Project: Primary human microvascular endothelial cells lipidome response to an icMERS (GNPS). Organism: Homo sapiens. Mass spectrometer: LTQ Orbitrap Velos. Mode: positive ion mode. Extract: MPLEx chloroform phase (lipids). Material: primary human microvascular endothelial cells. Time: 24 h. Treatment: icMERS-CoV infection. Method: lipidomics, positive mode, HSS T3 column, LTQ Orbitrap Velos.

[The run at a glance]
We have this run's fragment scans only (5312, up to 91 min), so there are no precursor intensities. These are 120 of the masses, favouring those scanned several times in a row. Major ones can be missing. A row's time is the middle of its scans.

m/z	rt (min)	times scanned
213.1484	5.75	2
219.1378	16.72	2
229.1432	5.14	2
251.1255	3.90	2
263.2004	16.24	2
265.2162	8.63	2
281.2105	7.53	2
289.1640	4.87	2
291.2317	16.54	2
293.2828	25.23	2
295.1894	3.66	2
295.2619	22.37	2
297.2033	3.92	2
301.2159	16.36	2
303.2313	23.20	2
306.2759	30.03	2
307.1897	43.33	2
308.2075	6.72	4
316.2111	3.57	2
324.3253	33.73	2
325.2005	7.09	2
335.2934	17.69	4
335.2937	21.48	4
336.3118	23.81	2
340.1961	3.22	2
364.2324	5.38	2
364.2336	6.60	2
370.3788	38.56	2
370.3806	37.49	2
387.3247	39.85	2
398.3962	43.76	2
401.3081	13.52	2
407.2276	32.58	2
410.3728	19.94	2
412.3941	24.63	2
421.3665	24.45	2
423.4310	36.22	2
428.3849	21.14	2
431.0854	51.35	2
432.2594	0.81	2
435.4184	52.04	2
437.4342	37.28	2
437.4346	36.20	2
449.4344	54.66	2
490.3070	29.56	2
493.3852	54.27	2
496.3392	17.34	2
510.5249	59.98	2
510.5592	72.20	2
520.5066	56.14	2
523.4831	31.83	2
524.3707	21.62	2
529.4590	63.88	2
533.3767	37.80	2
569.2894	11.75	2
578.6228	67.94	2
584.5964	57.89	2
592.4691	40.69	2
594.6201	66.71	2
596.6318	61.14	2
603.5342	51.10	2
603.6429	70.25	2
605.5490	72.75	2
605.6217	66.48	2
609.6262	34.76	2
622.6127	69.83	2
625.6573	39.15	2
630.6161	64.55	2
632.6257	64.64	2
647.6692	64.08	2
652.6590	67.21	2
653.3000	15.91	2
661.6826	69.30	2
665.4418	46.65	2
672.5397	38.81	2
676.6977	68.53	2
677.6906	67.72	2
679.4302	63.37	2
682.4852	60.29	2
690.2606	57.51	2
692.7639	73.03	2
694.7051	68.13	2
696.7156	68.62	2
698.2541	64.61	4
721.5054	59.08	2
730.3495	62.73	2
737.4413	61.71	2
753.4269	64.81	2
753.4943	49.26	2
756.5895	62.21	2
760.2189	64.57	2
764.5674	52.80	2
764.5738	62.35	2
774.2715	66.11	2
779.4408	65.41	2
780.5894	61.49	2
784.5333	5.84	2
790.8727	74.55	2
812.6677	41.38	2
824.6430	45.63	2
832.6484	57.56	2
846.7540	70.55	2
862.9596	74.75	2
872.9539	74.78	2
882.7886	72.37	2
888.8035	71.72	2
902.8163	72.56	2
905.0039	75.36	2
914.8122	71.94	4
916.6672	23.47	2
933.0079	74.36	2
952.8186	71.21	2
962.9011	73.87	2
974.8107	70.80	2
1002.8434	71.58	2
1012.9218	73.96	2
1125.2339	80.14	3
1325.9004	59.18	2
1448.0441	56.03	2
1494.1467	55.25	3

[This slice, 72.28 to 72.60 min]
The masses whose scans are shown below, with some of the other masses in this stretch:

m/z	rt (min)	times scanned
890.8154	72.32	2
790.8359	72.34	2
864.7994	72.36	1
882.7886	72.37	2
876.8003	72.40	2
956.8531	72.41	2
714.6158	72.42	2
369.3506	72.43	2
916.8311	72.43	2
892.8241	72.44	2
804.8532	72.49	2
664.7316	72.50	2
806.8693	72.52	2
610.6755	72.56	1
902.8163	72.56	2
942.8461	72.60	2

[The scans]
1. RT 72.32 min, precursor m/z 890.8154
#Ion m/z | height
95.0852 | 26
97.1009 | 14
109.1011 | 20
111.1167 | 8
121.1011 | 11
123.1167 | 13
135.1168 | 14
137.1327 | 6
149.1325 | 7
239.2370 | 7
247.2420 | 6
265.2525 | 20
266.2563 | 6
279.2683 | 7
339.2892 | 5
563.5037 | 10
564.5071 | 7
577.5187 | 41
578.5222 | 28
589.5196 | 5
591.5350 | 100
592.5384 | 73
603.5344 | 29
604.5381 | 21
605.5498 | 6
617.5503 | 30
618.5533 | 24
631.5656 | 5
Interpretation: Lipid: TG 53:2 (C56H104O6, [M+NH4]+). Sum composition; the individual chains are not resolved.
Peaks: 95.0852: C7H11+; 97.1009: C7H13+; 109.1011: C8H13+; 111.1167: C8H15+; 121.1011: C9H13+; 123.1167: C9H15+; 135.1168: C10H15+; 137.1327: C10H17+; 149.1325: C11H17+; 239.2370: C16H31O+; 247.2420: C18H31+; 265.2525: C18H33O+; 279.2683: C19H35O+; 339.2892: C21H39O3+; 563.5037: C36H67O4+; 577.5187: C37H69O4+; 589.5196: C38H69O4+; 591.5350: C38H71O4+; 603.5344: C39H71O4+; 605.5498: C39H73O4+; 617.5503: C40H73O4+; 631.5656: C41H75O4+

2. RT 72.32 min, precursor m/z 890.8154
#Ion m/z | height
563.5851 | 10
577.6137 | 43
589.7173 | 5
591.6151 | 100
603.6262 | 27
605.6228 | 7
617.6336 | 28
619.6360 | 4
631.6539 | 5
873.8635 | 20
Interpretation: Best ion formula, uncertain: C56H108NO6+. A better scan would help confirm this.

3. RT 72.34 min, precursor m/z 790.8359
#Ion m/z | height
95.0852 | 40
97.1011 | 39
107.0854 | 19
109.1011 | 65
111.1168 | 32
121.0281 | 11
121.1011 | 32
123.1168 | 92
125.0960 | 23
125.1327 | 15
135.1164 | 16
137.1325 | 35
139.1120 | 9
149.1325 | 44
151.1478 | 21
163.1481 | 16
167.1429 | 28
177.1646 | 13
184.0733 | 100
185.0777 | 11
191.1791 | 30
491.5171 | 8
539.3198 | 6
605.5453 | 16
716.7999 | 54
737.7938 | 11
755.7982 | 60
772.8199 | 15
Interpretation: Losses from the precursor: H2O + NH3 to 755.7982. Fragments with one fitting formula: 167.1429 C11H19O+, 163.1481 C12H19+, 151.1478 C11H19+, 149.1325 C11H17+, 139.1120 C9H15O+, 137.1325 C10H17+, 135.1164 C10H15+, 125.1327 C9H17+, 125.0960 C8H13O+, 123.1168 C9H15+, 121.1011 C9H13+, 111.1168 C8H15+, 109.1011 C8H13+, 107.0854 C8H11+, 97.1011 C7H13+, 95.0852 C7H11+.

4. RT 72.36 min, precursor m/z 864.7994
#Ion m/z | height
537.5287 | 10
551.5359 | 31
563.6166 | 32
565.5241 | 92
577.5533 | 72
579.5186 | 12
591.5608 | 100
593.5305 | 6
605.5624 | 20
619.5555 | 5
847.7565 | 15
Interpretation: Ion formula C54H106NO6+; adduct and structure open.

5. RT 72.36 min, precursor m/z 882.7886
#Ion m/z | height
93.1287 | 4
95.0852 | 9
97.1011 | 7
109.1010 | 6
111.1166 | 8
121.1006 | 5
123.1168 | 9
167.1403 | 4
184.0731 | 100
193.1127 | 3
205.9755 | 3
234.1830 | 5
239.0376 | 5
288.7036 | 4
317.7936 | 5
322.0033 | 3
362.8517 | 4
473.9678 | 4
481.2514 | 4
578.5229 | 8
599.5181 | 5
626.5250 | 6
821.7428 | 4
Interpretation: Fragments with one fitting formula: 123.1168 C9H15+, 121.1006 C9H13+, 111.1166 C8H15+, 109.1010 C8H13+, 97.1011 C7H13+, 95.0852 C7H11+.

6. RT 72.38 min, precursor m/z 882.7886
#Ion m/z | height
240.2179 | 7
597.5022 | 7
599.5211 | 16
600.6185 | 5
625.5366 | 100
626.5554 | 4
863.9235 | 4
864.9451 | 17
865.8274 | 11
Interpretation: Best ion formula, uncertain: C57H104NO5+. A better scan would help confirm this. Some main peaks are unassigned, so the spectrum may be mixed.

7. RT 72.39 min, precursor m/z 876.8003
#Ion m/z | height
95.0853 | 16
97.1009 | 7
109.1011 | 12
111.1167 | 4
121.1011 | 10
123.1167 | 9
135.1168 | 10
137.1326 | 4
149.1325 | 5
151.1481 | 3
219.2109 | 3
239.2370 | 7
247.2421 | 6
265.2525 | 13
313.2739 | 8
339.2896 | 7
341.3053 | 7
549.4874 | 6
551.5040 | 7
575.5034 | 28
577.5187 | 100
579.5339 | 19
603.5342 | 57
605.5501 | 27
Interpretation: triacylglycerol; TG 52:2; C55H102O6; [M+NH4]+.
Peaks: 95.0853: C7H11+; 97.1009: C7H13+; 109.1011: C8H13+; 111.1167: C8H15+; 121.1011: C9H13+; 123.1167: C9H15+; 135.1168: C10H15+; 137.1326: C10H17+; 149.1325: C11H17+; 239.2370: C16H31O+; 247.2421: C18H31+; 265.2525: C18H33O+; 313.2739: C19H37O3+; 339.2896: C21H39O3+; 341.3053: C21H41O3+; 549.4874: C35H65O4+; 551.5040: C35H67O4+; 575.5034: C37H67O4+; 577.5187: C37H69O4+; 579.5339: C37H71O4+; 603.5342: C39H71O4+; 605.5501: C39H73O4+

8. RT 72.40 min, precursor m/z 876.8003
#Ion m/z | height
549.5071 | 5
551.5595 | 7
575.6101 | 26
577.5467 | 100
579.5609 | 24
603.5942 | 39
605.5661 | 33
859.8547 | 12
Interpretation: Best ion formula, uncertain: C55H106NO6+.

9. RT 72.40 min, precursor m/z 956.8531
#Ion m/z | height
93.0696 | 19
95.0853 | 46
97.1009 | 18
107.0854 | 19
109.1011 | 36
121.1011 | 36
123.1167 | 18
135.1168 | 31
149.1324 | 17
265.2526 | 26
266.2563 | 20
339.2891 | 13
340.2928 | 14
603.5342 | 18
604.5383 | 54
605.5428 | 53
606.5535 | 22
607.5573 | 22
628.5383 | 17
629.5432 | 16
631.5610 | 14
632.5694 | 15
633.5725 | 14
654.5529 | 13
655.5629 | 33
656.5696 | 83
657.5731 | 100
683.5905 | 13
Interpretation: Best ion formula, uncertain: C61H112NO6+. The selected precursor is its M+2 isotope peak.

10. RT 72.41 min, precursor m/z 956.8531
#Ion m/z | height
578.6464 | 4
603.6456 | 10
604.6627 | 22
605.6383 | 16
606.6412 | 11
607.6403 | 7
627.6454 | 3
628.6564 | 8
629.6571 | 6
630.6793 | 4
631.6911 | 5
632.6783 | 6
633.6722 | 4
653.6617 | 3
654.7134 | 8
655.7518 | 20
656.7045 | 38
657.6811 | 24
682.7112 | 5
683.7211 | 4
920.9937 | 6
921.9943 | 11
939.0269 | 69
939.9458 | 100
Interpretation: Best ion formula, uncertain: C61H112NO6+. The selected precursor is its M+2 isotope peak.

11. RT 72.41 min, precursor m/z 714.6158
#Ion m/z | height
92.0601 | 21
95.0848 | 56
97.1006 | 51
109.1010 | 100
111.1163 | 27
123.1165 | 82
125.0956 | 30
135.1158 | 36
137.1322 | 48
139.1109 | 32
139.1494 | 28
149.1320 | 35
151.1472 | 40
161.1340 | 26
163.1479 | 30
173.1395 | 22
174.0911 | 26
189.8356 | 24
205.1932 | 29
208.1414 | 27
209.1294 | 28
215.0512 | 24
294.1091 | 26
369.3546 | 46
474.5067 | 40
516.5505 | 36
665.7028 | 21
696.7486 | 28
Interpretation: Best ion formula, uncertain: C49H80NO2+. Confidence 0.57.
Peaks: 95.0848: C7H11+; 97.1006: C7H13+; 109.1010: C8H13+; 111.1163: C8H15+; 123.1165: C9H15+; 125.0956: C8H13O+; 135.1158: C10H15+; 137.1322: C10H17+; 139.1109: C9H15O+; 149.1320: C11H17+; 151.1472: C11H19+; 163.1479: C12H19+; 174.0911: C11H12NO+; 516.5505: C36H70N+

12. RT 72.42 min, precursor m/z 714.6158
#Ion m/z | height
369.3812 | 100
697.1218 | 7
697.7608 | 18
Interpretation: Best ion formula, uncertain: C49H80NO2+. A better scan would help confirm this. Some main peaks are unassigned, so the spectrum may be mixed.

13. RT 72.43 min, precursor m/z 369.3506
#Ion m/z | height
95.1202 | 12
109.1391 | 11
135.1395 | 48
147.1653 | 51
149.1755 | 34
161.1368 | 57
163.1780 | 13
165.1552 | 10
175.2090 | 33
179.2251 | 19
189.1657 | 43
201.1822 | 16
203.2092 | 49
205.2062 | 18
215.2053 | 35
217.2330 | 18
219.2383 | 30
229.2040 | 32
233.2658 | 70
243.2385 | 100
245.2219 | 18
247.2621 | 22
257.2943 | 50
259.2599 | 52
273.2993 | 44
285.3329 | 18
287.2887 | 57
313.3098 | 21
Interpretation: Ion formula C27H45+; adduct and structure open. A better scan would help confirm this. Some main peaks are unassigned, so the spectrum may be mixed.

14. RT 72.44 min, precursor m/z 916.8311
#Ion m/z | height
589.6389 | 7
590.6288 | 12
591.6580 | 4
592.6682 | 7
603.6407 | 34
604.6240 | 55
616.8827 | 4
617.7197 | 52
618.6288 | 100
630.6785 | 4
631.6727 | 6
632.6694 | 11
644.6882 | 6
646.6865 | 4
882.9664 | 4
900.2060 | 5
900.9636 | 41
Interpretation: Best ion formula, uncertain: C58H110NO6+.

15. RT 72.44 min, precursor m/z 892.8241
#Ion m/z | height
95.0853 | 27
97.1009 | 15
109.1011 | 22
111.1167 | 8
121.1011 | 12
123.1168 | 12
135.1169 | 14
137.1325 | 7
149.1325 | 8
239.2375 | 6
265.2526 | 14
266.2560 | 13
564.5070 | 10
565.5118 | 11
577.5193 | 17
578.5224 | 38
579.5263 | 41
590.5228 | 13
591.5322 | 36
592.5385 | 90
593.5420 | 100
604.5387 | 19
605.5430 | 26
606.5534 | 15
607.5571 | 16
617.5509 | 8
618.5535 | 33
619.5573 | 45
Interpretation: Ion formula C56H108NO6+; adduct and structure open. The selected precursor is its M+2 isotope peak.

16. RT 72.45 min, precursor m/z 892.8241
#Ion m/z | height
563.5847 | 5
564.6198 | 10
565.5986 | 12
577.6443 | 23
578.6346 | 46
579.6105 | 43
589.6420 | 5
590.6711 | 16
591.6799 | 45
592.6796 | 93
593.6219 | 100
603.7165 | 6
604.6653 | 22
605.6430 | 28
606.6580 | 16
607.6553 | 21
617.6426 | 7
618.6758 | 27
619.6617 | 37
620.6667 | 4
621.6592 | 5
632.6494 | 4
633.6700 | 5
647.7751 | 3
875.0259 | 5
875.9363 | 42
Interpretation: Best ion formula, uncertain: C56H108NO6+. The selected precursor is its M+2 isotope peak.

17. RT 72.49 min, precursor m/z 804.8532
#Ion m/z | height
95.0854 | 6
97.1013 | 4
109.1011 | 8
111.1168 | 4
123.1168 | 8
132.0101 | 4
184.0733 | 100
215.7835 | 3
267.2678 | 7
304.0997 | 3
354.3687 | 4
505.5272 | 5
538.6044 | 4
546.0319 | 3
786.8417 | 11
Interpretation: Losses from the precursor: H2O to 786.8417. Fragments with one fitting formula: 123.1168 C9H15+, 109.1011 C8H13+, 95.0854 C7H11+.

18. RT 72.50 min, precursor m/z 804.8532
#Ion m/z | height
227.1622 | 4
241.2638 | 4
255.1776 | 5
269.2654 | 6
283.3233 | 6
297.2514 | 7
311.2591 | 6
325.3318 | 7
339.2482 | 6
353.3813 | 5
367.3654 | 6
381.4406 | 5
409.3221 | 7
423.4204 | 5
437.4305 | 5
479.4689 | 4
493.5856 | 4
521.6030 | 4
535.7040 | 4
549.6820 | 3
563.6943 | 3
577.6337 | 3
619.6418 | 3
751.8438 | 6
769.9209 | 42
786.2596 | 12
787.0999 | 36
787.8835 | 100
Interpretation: Best ion formula, uncertain: C54H110NO2+. A better scan would help confirm this. Some main peaks are unassigned, so the spectrum may be mixed.

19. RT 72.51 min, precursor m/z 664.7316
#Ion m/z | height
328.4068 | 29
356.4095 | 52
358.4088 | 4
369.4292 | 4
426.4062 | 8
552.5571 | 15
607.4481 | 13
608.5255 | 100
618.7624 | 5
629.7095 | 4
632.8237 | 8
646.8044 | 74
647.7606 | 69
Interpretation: Likely inorganic or metal-containing ion. Confidence 0.65.

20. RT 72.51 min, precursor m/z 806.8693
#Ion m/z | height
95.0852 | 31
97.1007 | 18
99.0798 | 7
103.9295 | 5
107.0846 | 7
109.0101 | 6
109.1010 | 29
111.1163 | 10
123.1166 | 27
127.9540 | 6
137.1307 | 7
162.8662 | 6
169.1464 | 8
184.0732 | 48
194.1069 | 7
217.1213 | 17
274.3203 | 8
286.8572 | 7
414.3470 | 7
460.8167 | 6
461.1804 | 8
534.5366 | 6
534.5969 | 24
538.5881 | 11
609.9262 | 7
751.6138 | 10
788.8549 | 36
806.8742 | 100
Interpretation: Fragments with one fitting formula: 123.1166 C9H15+, 111.1163 C8H15+, 109.1010 C8H13+, 97.1007 C7H13+, 95.0852 C7H11+.

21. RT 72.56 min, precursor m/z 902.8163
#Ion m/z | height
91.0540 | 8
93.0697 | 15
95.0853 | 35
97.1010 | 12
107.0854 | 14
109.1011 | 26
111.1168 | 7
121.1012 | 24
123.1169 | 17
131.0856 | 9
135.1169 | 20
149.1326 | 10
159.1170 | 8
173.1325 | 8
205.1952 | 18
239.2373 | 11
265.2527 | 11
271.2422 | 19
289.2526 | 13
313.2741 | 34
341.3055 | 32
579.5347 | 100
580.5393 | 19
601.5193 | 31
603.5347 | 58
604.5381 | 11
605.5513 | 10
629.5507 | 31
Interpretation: triacylglycerol; TG 54:3; C57H104O6; [M+NH4]+.
Peaks: 91.0540: C7H7+; 93.0697: C7H9+; 95.0853: C7H11+; 97.1010: C7H13+; 107.0854: C8H11+; 109.1011: C8H13+; 111.1168: C8H15+; 121.1012: C9H13+; 123.1169: C9H15+; 131.0856: C10H11+; 135.1169: C10H15+; 149.1326: C11H17+; 159.1170: C12H15+; 173.1325: C13H17+; 205.1952: C15H25+; 239.2373: C16H31O+; 265.2527: C18H33O+; 271.2422: C20H31+; 289.2526: C20H33O+; 313.2741: C19H37O3+; 341.3055: C21H41O3+; 579.5347: C37H71O4+; 601.5193: C39H69O4+; 603.5347: C39H71O4+; 605.5513: C39H73O4+; 629.5507: C41H73O4+

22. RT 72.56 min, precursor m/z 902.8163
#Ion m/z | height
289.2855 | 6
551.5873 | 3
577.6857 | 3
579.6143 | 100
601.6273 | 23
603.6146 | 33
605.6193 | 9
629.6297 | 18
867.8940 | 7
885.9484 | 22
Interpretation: Best ion formula, uncertain: C57H108NO6+. A better scan would help confirm this.

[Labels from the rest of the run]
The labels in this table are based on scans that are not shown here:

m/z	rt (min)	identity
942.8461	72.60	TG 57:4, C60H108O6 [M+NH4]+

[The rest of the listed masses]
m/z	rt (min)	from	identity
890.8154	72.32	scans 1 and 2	TG 53:2, C56H104O6 [M+NH4]+
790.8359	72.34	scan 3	no label
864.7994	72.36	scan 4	probably C54H106NO6+
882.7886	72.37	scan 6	tentatively C57H104NO5+ (the spectrum may be mixed)
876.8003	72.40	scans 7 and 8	TG 52:2, C55H102O6 [M+NH4]+
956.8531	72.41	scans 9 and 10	perhaps an isotope peak of C61H112NO6+
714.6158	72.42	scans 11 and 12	tentatively C49H80NO2+
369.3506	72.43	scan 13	probably C27H45+ (the spectrum may be mixed)
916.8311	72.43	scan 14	tentatively C58H110NO6+
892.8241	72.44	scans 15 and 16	perhaps an isotope peak of C56H108NO6+
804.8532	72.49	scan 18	tentatively C54H110NO2+ (the spectrum may be mixed)
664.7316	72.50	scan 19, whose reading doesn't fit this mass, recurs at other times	no label (perhaps background, or a peak's tail)
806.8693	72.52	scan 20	no label
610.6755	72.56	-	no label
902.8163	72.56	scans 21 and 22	TG 54:3, C57H104O6 [M+NH4]+